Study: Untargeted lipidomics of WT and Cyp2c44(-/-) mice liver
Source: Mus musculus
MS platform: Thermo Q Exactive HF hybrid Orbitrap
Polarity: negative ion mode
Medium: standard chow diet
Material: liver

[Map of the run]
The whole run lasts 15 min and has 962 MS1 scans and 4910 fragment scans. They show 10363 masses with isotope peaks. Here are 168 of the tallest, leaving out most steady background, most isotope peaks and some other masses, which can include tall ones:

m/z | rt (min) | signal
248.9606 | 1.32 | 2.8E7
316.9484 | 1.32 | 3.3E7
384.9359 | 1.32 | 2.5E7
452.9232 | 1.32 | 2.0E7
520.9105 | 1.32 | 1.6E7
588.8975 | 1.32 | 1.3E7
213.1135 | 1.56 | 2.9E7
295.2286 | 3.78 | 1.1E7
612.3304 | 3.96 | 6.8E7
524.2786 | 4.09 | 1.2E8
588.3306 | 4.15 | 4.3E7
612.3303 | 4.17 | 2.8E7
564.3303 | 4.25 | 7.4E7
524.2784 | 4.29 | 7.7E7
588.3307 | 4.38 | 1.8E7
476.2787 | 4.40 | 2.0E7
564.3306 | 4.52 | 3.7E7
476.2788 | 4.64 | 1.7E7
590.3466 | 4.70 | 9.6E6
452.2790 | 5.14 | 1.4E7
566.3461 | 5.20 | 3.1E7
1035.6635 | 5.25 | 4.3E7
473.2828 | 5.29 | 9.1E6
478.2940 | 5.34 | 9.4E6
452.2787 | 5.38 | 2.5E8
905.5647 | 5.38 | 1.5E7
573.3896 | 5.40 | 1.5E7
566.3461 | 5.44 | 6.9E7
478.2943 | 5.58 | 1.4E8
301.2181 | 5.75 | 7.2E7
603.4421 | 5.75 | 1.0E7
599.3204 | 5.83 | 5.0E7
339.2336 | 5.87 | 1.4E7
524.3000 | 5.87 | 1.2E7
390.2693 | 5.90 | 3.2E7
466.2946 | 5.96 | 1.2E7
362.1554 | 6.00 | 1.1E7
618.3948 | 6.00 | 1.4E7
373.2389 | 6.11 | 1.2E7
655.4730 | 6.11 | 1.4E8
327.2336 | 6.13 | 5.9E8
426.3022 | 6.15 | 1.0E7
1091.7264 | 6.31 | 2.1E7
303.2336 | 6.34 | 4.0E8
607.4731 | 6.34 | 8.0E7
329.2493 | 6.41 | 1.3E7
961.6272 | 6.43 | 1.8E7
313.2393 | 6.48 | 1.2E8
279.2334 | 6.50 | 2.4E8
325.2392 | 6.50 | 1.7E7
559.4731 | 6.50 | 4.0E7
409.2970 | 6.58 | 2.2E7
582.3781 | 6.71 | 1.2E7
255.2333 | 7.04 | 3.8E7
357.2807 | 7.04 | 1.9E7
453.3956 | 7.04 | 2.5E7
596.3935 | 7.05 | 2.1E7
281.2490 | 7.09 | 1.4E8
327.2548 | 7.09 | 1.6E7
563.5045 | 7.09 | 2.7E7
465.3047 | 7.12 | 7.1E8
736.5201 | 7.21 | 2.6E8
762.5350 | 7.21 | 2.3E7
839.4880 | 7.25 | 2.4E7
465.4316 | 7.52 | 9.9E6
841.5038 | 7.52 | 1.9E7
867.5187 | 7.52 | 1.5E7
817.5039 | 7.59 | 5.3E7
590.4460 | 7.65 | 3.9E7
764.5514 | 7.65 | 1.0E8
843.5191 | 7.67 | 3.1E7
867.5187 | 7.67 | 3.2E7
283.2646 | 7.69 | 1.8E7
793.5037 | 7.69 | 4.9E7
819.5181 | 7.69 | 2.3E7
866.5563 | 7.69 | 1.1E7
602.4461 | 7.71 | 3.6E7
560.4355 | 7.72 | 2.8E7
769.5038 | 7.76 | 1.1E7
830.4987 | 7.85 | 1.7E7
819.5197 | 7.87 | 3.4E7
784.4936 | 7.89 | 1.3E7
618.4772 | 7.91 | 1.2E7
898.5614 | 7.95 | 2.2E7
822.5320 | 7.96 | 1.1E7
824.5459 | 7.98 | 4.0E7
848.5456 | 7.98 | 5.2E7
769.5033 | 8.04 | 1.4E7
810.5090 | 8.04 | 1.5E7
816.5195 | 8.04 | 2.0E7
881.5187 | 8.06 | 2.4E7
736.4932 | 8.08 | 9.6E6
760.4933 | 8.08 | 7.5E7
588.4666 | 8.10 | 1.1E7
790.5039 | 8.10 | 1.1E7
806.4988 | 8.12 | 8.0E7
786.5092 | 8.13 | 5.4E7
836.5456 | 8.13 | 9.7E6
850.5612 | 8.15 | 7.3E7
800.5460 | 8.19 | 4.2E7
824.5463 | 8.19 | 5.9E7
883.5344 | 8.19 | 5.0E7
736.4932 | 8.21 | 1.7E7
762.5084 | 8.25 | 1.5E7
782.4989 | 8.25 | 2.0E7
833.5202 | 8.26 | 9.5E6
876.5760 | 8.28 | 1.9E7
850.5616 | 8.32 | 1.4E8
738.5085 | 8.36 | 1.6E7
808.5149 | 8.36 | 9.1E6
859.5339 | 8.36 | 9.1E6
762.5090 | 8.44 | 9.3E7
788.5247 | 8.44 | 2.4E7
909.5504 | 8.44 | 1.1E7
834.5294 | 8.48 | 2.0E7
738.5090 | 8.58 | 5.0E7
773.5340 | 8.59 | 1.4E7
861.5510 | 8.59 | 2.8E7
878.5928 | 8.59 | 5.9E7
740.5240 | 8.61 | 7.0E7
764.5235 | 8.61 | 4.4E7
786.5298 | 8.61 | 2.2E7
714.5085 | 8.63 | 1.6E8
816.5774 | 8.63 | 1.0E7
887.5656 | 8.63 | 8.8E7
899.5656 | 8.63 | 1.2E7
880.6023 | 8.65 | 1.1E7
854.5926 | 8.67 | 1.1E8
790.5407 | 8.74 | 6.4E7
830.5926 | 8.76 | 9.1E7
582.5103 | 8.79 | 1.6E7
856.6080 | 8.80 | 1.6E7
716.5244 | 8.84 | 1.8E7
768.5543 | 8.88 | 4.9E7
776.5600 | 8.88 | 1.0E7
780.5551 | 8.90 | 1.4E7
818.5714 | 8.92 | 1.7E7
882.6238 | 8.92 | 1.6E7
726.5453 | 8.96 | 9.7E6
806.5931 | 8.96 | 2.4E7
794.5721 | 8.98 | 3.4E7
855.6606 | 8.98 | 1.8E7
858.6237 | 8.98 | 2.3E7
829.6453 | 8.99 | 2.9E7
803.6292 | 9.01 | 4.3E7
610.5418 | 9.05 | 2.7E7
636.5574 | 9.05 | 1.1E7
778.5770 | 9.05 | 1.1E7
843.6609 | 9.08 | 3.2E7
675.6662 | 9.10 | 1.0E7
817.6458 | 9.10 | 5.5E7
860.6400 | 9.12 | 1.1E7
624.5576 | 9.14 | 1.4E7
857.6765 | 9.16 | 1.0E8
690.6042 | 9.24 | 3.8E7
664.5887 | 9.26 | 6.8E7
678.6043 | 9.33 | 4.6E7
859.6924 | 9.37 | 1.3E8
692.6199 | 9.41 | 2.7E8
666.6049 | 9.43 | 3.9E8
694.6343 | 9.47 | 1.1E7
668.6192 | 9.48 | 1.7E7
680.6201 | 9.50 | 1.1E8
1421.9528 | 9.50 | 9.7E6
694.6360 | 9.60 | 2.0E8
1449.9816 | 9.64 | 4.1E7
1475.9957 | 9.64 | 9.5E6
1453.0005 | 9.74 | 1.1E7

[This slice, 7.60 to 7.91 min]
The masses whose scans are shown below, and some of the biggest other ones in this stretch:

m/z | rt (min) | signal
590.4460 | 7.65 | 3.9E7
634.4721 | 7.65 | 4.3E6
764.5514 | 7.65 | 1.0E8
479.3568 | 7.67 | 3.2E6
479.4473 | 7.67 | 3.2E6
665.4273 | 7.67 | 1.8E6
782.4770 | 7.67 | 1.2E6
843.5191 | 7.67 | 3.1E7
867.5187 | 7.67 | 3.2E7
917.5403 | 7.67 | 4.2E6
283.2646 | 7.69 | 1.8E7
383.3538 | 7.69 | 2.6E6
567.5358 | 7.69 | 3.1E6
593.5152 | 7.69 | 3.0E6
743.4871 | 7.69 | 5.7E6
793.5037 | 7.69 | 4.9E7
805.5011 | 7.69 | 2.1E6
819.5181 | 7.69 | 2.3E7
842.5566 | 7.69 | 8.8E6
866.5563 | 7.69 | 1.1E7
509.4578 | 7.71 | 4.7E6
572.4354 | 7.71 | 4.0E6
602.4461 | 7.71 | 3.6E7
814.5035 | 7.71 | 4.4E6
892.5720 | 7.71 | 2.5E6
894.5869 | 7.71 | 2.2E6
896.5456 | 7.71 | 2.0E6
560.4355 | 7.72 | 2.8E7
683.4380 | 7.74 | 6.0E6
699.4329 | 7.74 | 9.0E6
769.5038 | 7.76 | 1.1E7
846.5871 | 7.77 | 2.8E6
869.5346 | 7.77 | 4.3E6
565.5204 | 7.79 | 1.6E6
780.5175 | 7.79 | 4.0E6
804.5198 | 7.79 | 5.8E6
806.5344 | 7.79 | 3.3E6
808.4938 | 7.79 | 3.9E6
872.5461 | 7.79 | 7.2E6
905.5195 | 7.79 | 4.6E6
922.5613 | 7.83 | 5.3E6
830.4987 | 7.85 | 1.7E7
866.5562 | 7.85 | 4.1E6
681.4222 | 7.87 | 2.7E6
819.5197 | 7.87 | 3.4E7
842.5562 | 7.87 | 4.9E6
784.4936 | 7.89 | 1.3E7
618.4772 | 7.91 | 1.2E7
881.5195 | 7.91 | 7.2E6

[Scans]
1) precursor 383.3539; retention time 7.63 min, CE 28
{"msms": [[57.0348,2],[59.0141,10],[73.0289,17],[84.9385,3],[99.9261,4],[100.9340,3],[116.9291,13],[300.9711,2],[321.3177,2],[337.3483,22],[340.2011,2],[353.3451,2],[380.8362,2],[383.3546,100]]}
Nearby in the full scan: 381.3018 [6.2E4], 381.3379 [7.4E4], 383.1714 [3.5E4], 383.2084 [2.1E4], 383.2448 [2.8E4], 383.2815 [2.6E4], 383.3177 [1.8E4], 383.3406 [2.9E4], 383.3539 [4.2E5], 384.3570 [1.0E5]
Precursor loses CH2O2 to 337.3483. Fragments with one fitting formula: 59.0141 C2H3O2-, 57.0348 C3H5O-.

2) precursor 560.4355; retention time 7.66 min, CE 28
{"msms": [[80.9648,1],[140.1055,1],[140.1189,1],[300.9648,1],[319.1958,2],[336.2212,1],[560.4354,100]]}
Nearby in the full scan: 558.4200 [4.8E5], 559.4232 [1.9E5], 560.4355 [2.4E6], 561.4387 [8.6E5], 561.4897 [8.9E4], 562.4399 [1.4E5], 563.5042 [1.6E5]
Ion C31H62NO5S-, likely [M-H]- of C31H63NO5S; structure open. Estimated probability 0.94. Class: Fatty Acyls.
Peaks:
  m/z 80.9648 HO3S-
  m/z 319.1958 C16H31O4S-
  m/z 336.2212 C16H34NO4S-
  m/z 560.4354 precursor

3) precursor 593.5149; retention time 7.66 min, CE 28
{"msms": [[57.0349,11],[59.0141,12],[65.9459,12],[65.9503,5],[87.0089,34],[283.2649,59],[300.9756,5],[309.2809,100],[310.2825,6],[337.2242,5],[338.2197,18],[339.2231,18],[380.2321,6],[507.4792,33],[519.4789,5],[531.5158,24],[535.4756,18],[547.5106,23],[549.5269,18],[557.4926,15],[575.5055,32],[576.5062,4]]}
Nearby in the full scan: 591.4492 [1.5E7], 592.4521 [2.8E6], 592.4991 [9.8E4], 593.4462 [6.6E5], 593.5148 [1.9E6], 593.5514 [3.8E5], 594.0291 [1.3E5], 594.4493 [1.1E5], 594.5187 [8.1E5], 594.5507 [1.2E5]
Best ion formula, uncertain: C37H69O5-. Estimated probability 0.77.
Peaks:
  m/z 57.0349 C3H5O-
  m/z 59.0141 C2H3O2-
  m/z 87.0089 C3H3O3-
  m/z 283.2649 C18H35O2-
  m/z 309.2809 C20H37O2-
  m/z 507.4792 C33H63O3- (loss of C4H6O2)
  m/z 519.4789 C34H63O3- (loss of C3H6O2)
  m/z 531.5158 C36H67O2- (loss of CH2O3)
  m/z 535.4756 C34H63O4- (loss of C3H6O)
  m/z 547.5106 C36H67O3- (loss of CH2O2)
  m/z 549.5269 C36H69O3- (loss of CO2)
  m/z 557.4926 C37H65O3- (loss of 2 H2O)
  m/z 575.5055 C37H67O4- (loss of H2O)

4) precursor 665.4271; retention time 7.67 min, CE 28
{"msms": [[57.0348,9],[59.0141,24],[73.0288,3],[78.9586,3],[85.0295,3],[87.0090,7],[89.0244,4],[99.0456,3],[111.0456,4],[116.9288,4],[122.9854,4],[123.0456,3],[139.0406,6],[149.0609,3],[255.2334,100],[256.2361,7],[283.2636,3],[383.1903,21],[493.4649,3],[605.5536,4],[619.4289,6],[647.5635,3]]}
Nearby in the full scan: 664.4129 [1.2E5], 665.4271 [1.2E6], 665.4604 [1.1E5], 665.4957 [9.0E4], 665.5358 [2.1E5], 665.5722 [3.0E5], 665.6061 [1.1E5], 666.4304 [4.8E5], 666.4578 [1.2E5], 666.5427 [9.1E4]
Ion C37H61O10-, likely [M+HCOO]- of C36H60O8; structure open. Estimated probability 0.95.
Chance of each structure for C36H60O8 [M+HCOO]-:
  CCCCCCCCCCCCCCCC12OC3C4C5OC5(CO)C(O)C5(O)C(=O)C(C)CC5C4(O1)C(C)CC3(C(C)C)O2 18%
  other 82%
Peaks:
  m/z 57.0348 C3H5O-
  m/z 59.0141 C2H3O2-
  m/z 87.0090 C3H3O3-
  m/z 111.0456 C6H7O2-
  m/z 139.0406 C7H7O3-
  m/z 255.2334 C16H31O2-

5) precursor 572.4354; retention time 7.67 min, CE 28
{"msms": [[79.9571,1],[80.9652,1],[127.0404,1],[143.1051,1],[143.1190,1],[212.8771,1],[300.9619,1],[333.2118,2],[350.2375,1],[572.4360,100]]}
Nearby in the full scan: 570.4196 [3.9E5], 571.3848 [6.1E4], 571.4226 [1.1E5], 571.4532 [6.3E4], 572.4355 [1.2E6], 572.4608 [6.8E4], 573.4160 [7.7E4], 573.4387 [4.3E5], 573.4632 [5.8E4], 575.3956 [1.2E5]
Ion C32H62NO5S-, likely [M-H]- of C32H63NO5S; structure open. Estimated probability 0.90. Class: Fatty Acyls.
Chance of each structure for C32H63NO5S [M-H]-:
  CCCCCC=CCCCCCCCC(=O)NC(CS(=O)(=O)O)C(O)CCCCCCCCCCCCCC 52%
  CC(C)CCCCCCCCCC=CC(O)C(CS(=O)(=O)O)NC(=O)CCCCCCCCCCCC(C)C (in silico) 3%
  other 45%
Peaks:
  m/z 80.9652 HO3S-
  m/z 127.0404 C6H7O3-
  m/z 333.2118 C17H33O4S-
  m/z 350.2375 C17H36NO4S-
  m/z 572.4360 precursor

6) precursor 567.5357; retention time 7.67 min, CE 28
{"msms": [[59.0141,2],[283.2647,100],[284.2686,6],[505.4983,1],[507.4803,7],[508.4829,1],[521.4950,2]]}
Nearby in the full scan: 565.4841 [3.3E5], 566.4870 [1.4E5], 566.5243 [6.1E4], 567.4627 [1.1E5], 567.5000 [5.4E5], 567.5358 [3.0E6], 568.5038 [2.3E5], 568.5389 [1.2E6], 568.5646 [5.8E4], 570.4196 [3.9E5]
Composition C36H71O4-; not identified further. Estimated probability 0.99.
Peaks:
  m/z 283.2647 C18H35O2-
  m/z 507.4803 C33H63O3- (loss of C3H8O)

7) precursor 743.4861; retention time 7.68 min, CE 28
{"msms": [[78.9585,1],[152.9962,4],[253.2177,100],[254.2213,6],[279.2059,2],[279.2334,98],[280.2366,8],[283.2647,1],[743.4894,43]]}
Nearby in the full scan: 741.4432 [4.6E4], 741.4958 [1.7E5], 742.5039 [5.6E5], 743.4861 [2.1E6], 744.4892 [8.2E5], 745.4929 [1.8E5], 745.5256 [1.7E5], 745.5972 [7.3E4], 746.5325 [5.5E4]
Level 3: PG 16:1_18:2 | C40H73O10P | [M-H]-.
Peaks:
  m/z 253.2177 C16H29O2-
  m/z 279.2334 C18H31O2-
  m/z 743.4894 precursor

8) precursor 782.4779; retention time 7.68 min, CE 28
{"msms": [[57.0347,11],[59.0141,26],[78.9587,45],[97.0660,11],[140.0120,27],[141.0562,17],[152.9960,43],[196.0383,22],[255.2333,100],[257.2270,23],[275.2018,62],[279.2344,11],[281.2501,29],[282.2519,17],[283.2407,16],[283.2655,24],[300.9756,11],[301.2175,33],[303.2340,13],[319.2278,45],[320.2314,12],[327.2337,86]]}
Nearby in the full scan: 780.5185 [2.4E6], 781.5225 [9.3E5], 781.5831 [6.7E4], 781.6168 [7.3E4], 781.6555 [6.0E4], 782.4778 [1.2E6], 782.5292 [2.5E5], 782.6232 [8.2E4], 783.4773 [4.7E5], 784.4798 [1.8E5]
[M-H]- of PE 40:10, C45H70NO8P (rule-based lipid annotation).
Peaks:
  m/z 57.0347 C3H5O-
  m/z 59.0141 C2H3O2-
  m/z 78.9587 O3P-
  m/z 97.0660 C6H9O-
  m/z 140.0120 C2H7NO4P-
  m/z 141.0562 C7H9O3-
  m/z 152.9960 C3H6O5P-
  m/z 196.0383 C5H11NO5P-
  m/z 255.2333 C16H31O2-
  m/z 257.2270 C19H29-
  m/z 275.2018 C18H27O2-
  m/z 279.2344 C18H31O2-
  m/z 281.2501 C18H33O2-
  m/z 283.2655 C18H35O2-
  m/z 301.2175 C20H29O2-
  m/z 303.2340 C20H31O2-
  m/z 319.2278 C20H31O3-
  m/z 327.2337 C22H31O2-

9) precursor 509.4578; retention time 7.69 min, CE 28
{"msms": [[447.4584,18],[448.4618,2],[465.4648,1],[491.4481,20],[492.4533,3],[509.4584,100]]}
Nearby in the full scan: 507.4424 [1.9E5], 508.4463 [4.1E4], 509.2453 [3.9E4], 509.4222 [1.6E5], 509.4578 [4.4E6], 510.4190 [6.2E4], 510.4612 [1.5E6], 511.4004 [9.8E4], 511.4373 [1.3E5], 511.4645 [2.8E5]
Ion C32H61O4-, likely [M-H]- of C32H62O4; structure open. Estimated probability 0.97. Class: Fatty Acyls.
Chance of each structure for C32H62O4 [M-H]-:
  dotriacontanedioic acid, O=C(O)CCCCCCCCCCCCCCCCCCCCCCCCCCCCCCC(=O)O 30%
  15,16-dimethyltriacontanedioic acid, CC(CCCCCCCCCCCCCC(=O)O)C(C)CCCCCCCCCCCCCC(=O)O 4%
  other 66%
Peaks:
  m/z 447.4584 C31H59O- (loss of CH2O3)
  m/z 491.4481 C32H59O3- (loss of H2O)
  m/z 509.4584 precursor

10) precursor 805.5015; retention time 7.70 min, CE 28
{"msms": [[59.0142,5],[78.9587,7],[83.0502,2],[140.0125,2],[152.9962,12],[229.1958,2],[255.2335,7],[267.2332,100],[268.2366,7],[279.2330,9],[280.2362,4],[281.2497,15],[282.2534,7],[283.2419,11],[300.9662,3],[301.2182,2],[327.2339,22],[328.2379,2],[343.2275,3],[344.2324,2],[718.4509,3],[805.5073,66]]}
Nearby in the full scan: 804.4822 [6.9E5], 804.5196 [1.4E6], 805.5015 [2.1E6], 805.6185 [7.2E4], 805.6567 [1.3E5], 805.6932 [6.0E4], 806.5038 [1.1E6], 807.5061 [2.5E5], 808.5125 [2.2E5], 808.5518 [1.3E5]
Fragments are those of a phosphatidylglycerol (or its isomer BMP). Mass fits PG 17:1_22:6, C45H75O10P, as [M-H]-.
Peaks:
  m/z 59.0142 C2H3O2-
  m/z 78.9587 O3P-
  m/z 152.9962 C3H6O5P-
  m/z 255.2335 C16H31O2-
  m/z 267.2332 C17H31O2-
  m/z 279.2330 C18H31O2-
  m/z 281.2497 C18H33O2-
  m/z 327.2339 C22H31O2-
  m/z 805.5073 precursor

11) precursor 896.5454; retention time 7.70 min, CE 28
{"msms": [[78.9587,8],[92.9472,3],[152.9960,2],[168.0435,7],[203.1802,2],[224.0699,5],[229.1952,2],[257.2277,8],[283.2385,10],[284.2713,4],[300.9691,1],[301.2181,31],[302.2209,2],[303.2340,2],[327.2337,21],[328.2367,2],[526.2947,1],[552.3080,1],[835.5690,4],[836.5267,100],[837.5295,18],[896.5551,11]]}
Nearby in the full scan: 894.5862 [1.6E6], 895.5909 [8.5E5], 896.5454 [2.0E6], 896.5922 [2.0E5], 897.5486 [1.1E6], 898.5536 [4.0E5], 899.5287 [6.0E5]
[M+HCOO]- of PC 20:5_22:6, C50H78NO8P (rule-based lipid annotation).
Peaks:
  m/z 78.9587 O3P-
  m/z 168.0435 C4H11NO4P-
  m/z 224.0699 C7H15NO5P-
  m/z 257.2277 C19H29-
  m/z 301.2181 C20H29O2-
  m/z 327.2337 C22H31O2-
  m/z 836.5267 C49H75NO8P- (loss of C2H4O2)
  m/z 896.5551 precursor

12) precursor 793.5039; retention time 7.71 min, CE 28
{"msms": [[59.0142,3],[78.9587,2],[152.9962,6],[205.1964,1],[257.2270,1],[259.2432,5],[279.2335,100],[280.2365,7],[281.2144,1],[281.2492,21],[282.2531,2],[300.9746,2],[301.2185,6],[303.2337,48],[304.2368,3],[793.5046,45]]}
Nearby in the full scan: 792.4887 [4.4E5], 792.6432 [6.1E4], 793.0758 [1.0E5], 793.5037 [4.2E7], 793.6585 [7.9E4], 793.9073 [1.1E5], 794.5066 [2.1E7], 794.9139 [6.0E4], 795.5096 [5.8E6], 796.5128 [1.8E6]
Level 3: PG 18:2_20:4 | C44H75O10P | [M-H]-.
Peaks:
  m/z 152.9962 C3H6O5P-
  m/z 259.2432 C19H31-
  m/z 279.2335 C18H31O2-
  m/z 281.2492 C18H33O2-
  m/z 301.2185 C20H29O2-
  m/z 303.2337 C20H31O2-
  m/z 793.5046 precursor

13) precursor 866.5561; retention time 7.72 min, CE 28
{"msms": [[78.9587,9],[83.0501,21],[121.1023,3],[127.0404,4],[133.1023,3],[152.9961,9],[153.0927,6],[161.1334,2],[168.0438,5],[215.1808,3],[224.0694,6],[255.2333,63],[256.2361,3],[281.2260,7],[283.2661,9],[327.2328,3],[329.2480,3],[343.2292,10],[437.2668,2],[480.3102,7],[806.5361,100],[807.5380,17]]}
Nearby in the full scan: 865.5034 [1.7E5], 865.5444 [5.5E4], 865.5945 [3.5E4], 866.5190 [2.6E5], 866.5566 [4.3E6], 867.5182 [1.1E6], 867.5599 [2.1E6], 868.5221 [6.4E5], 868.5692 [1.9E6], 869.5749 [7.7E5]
[M+HCOO]- of PC 38:6;O, C46H80NO9P. Estimated probability 0.90.
Peaks:
  m/z 78.9587 O3P-
  m/z 83.0501 C5H7O-
  m/z 127.0404 C6H7O3-
  m/z 152.9961 C3H6O5P-
  m/z 153.0927 C9H13O2-
  m/z 168.0438 C4H11NO4P-
  m/z 224.0694 C7H15NO5P-
  m/z 255.2333 C16H31O2-
  m/z 281.2260 C14H34O3P-
  m/z 343.2292 C22H31O3-
  m/z 480.3102 C23H47NO7P-
  m/z 806.5361 C45H77NO9P- (loss of C2H4O2)

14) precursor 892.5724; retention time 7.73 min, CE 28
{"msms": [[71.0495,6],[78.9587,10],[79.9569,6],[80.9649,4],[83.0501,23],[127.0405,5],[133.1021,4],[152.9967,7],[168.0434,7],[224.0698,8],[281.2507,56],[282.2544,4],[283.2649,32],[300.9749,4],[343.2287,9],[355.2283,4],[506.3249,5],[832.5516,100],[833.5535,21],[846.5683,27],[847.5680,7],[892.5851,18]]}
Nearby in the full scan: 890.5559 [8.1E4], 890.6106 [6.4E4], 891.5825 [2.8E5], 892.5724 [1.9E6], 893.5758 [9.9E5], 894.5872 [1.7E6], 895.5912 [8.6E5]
Composition C49H83NO11P-; not identified further. Estimated probability 0.99. Class: Glycerophospholipids.
Peaks:
  m/z 71.0495 C4H7O-
  m/z 78.9587 O3P-
  m/z 83.0501 C5H7O-
  m/z 127.0405 C6H7O3-
  m/z 133.1021 C10H13-
  m/z 152.9967 C3H6O5P-
  m/z 168.0434 C4H11NO4P-
  m/z 224.0698 C7H15NO5P-
  m/z 283.2649 C18H35O2-
  m/z 343.2287 C22H31O3-
  m/z 355.2283 C23H31O3-
  m/z 506.3249 C25H49NO7P-
  m/z 832.5516 C47H79NO9P- (loss of C2H4O2)
  m/z 846.5683 C48H81NO9P- (loss of CH2O2)

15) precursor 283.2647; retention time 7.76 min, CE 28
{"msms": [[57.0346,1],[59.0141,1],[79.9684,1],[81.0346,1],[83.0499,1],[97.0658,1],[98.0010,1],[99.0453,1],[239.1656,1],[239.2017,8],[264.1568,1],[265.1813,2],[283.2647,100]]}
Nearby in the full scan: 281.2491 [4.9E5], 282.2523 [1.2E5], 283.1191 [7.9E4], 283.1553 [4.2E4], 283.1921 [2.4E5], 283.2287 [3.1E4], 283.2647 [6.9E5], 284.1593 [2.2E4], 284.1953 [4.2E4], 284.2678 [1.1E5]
Composition C18H35O2-; not identified further. Estimated probability 1.00. Class: Fatty Acyls. May be an in-source fragment.
Peaks:
  m/z 57.0346 C3H5O-
  m/z 59.0141 C2H3O2-
  m/z 81.0346 C5H5O-
  m/z 83.0499 C5H7O-
  m/z 97.0658 C6H9O-
  m/z 99.0453 C5H7O2-
  m/z 239.2017 C15H27O2- (loss of C3H8)
  m/z 283.2647 precursor

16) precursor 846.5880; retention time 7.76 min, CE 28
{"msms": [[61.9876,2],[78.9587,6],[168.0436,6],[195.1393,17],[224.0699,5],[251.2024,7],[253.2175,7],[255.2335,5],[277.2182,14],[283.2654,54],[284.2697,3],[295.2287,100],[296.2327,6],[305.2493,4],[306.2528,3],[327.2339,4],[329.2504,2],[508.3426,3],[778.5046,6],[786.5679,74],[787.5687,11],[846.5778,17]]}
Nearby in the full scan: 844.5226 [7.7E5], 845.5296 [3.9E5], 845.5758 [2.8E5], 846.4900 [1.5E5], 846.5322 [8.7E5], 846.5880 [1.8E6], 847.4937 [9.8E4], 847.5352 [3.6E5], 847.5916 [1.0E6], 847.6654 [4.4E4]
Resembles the [M+HCOO]- spectrum of PC 36:2 (m/z 830.5917); the precursor differs by +O. Likely C44H84NO9P, observed as [M+HCOO]-. Treat the relationship as a lead only.
Peaks:
  m/z 168.0436 C4H11NO4P-
  m/z 224.0699 C7H15NO5P-
  m/z 283.2654 C18H35O2-
  m/z 295.2287 C18H31O3-
  m/z 508.3426 C25H51NO7P-
  m/z 786.5679 C43H81NO9P- (loss of C2H4O2)
  m/z 846.5778 precursor

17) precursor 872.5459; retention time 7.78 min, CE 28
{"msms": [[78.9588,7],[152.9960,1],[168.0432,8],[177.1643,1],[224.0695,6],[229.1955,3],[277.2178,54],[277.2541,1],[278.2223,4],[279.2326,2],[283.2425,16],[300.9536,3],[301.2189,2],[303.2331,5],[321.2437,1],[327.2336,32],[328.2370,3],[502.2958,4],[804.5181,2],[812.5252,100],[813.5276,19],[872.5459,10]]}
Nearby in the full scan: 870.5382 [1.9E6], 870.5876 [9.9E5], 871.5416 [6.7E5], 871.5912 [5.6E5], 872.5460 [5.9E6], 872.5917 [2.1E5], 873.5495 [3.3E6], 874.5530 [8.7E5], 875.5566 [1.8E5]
Level 3: PC 18:3_22:6 | C48H78NO8P | [M+HCOO]-.
Peaks:
  m/z 78.9588 O3P-
  m/z 168.0432 C4H11NO4P-
  m/z 224.0695 C7H15NO5P-
  m/z 277.2178 C18H29O2-
  m/z 283.2425 C21H31-
  m/z 303.2331 C20H31O2-
  m/z 327.2336 C22H31O2-
  m/z 812.5252 C47H75NO8P- (loss of C2H4O2)
  m/z 872.5459 precursor

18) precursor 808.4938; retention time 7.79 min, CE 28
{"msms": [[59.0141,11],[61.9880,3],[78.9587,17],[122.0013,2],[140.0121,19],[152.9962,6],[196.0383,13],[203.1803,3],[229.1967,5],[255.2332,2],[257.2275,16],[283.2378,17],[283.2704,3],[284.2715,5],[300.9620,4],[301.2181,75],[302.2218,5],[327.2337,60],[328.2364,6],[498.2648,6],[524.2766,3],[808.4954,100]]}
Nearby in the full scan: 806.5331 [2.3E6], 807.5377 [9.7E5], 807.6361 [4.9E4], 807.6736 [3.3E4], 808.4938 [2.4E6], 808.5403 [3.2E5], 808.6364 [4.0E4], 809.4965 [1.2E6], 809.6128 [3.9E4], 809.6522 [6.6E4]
PE 20:5_22:6, C47H72NO8P, [M-H]-; phosphatidylethanolamine by its class-specific fragments.
Peaks:
  m/z 59.0141 C2H3O2-
  m/z 78.9587 O3P-
  m/z 140.0121 C2H7NO4P-
  m/z 152.9962 C3H6O5P-
  m/z 196.0383 C5H11NO5P-
  m/z 203.1803 C15H23-
  m/z 229.1967 C17H25-
  m/z 257.2275 C19H29-
  m/z 301.2181 C20H29O2-
  m/z 327.2337 C22H31O2-
  m/z 808.4954 precursor

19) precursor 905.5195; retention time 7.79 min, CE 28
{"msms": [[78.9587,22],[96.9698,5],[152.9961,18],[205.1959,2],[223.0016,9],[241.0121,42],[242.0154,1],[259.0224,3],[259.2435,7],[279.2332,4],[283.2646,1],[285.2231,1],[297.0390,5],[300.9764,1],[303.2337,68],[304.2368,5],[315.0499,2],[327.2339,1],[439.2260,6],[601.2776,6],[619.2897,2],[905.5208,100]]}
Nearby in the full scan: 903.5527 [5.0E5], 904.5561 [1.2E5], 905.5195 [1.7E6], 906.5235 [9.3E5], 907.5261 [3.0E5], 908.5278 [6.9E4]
PI 20:4_20:4, C49H79O13P, [M-H]-; phosphatidylinositol by its class-specific fragments.
Peaks:
  m/z 78.9587 O3P-
  m/z 96.9698 H2O4P-
  m/z 152.9961 C3H6O5P-
  m/z 223.0016 C6H8O7P-
  m/z 241.0121 C6H10O8P-
  m/z 259.0224 C6H12O9P-
  m/z 259.2435 C19H31-
  m/z 279.2332 C18H31O2-
  m/z 297.0390 C9H14O9P-
  m/z 303.2337 C20H31O2-
  m/z 439.2260 C23H36O6P-
  m/z 601.2776 C29H46O11P-
  m/z 905.5208 precursor

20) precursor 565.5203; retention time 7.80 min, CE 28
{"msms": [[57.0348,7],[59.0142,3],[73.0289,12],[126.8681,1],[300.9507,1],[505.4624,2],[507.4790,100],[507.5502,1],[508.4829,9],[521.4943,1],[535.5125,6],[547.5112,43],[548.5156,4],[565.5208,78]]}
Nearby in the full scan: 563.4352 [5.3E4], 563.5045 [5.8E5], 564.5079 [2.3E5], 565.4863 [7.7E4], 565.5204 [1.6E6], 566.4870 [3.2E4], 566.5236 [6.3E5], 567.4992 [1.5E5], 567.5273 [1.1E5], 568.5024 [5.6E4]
Composition C36H69O4-; not identified further. Estimated probability 0.95.
Peaks:
  m/z 57.0348 C3H5O-
  m/z 73.0289 C3H5O2-
  m/z 507.4790 C33H63O3- (loss of C3H6O)
  m/z 535.5125 C35H67O3- (loss of CH2O)
  m/z 547.5112 C36H67O3- (loss of H2O)
  m/z 565.5208 precursor

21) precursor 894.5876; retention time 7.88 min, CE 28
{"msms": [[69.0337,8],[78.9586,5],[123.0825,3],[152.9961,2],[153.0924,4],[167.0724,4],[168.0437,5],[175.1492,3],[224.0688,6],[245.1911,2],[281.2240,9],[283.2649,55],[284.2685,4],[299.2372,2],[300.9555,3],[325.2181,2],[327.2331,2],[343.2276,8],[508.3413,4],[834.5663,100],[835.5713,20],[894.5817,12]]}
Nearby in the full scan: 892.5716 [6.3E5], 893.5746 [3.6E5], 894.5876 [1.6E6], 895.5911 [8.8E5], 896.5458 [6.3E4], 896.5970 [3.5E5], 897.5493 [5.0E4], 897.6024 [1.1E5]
[M+HCOO]- of PC 40:6;O, C48H84NO9P. Estimated probability 0.91.
Peaks:
  m/z 78.9586 O3P-
  m/z 167.0724 C9H11O3-
  m/z 168.0437 C4H11NO4P-
  m/z 224.0688 C7H15NO5P-
  m/z 283.2649 C18H35O2-
  m/z 343.2276 C22H31O3-
  m/z 508.3413 C25H51NO7P-
  m/z 834.5663 C47H81NO9P- (loss of C2H4O2)
  m/z 894.5817 precursor

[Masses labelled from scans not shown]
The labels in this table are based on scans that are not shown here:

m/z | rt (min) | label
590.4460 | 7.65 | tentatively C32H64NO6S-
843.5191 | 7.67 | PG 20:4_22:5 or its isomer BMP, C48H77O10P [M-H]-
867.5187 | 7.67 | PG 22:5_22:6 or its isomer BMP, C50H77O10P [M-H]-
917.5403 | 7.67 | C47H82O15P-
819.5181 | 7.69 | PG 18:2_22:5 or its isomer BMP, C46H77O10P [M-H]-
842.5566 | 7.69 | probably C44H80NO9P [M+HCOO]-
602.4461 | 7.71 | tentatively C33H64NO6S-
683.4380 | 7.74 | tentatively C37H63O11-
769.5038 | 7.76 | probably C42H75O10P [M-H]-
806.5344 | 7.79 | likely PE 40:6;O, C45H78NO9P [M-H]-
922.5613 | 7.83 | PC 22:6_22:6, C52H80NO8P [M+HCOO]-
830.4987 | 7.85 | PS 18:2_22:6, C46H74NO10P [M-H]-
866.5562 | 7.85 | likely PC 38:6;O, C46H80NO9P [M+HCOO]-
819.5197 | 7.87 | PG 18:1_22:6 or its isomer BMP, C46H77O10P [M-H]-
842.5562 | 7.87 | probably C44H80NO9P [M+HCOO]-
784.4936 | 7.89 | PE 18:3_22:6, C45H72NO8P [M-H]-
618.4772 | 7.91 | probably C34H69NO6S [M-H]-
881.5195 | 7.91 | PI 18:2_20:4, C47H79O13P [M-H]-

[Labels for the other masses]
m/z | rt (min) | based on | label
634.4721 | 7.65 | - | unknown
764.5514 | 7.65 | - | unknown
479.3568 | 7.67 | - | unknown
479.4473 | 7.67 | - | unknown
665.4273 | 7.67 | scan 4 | probably C36H60O8 [M+HCOO]-
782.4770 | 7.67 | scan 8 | PE 40:10, C45H70NO8P [M-H]-
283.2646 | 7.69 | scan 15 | C18H35O2-
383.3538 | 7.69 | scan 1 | unknown
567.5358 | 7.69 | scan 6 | C36H71O4-
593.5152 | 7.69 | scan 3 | tentatively C37H69O5-
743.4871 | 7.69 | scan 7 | PG 16:1_18:2 or its isomer BMP, C40H73O10P [M-H]-
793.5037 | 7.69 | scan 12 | PG 18:2_20:4 or its isomer BMP, C44H75O10P [M-H]-
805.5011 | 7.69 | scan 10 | PG 17:1_22:6 or its isomer BMP, C45H75O10P [M-H]-
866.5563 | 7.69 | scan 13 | PC 38:6;O, C46H80NO9P [M+HCOO]-
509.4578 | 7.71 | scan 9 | probably C32H62O4 [M-H]-
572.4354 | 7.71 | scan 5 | probably C32H63NO5S [M-H]-
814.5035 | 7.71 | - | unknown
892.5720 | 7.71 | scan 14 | C49H83NO11P-
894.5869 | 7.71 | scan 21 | PC 40:6;O, C48H84NO9P [M+HCOO]-
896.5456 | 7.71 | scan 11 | PC 20:5_22:6, C50H78NO8P [M+HCOO]-
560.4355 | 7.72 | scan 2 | probably C31H63NO5S [M-H]-
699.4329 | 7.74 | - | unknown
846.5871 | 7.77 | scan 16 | probably C44H84NO9P [M+HCOO]-
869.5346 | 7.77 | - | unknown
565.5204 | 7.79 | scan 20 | C36H69O4-
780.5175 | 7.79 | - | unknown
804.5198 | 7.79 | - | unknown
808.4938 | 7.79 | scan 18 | PE 20:5_22:6, C47H72NO8P [M-H]-
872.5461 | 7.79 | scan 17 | PC 18:3_22:6, C48H78NO8P [M+HCOO]-
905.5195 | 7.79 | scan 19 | PI 20:4_20:4, C49H79O13P [M-H]-
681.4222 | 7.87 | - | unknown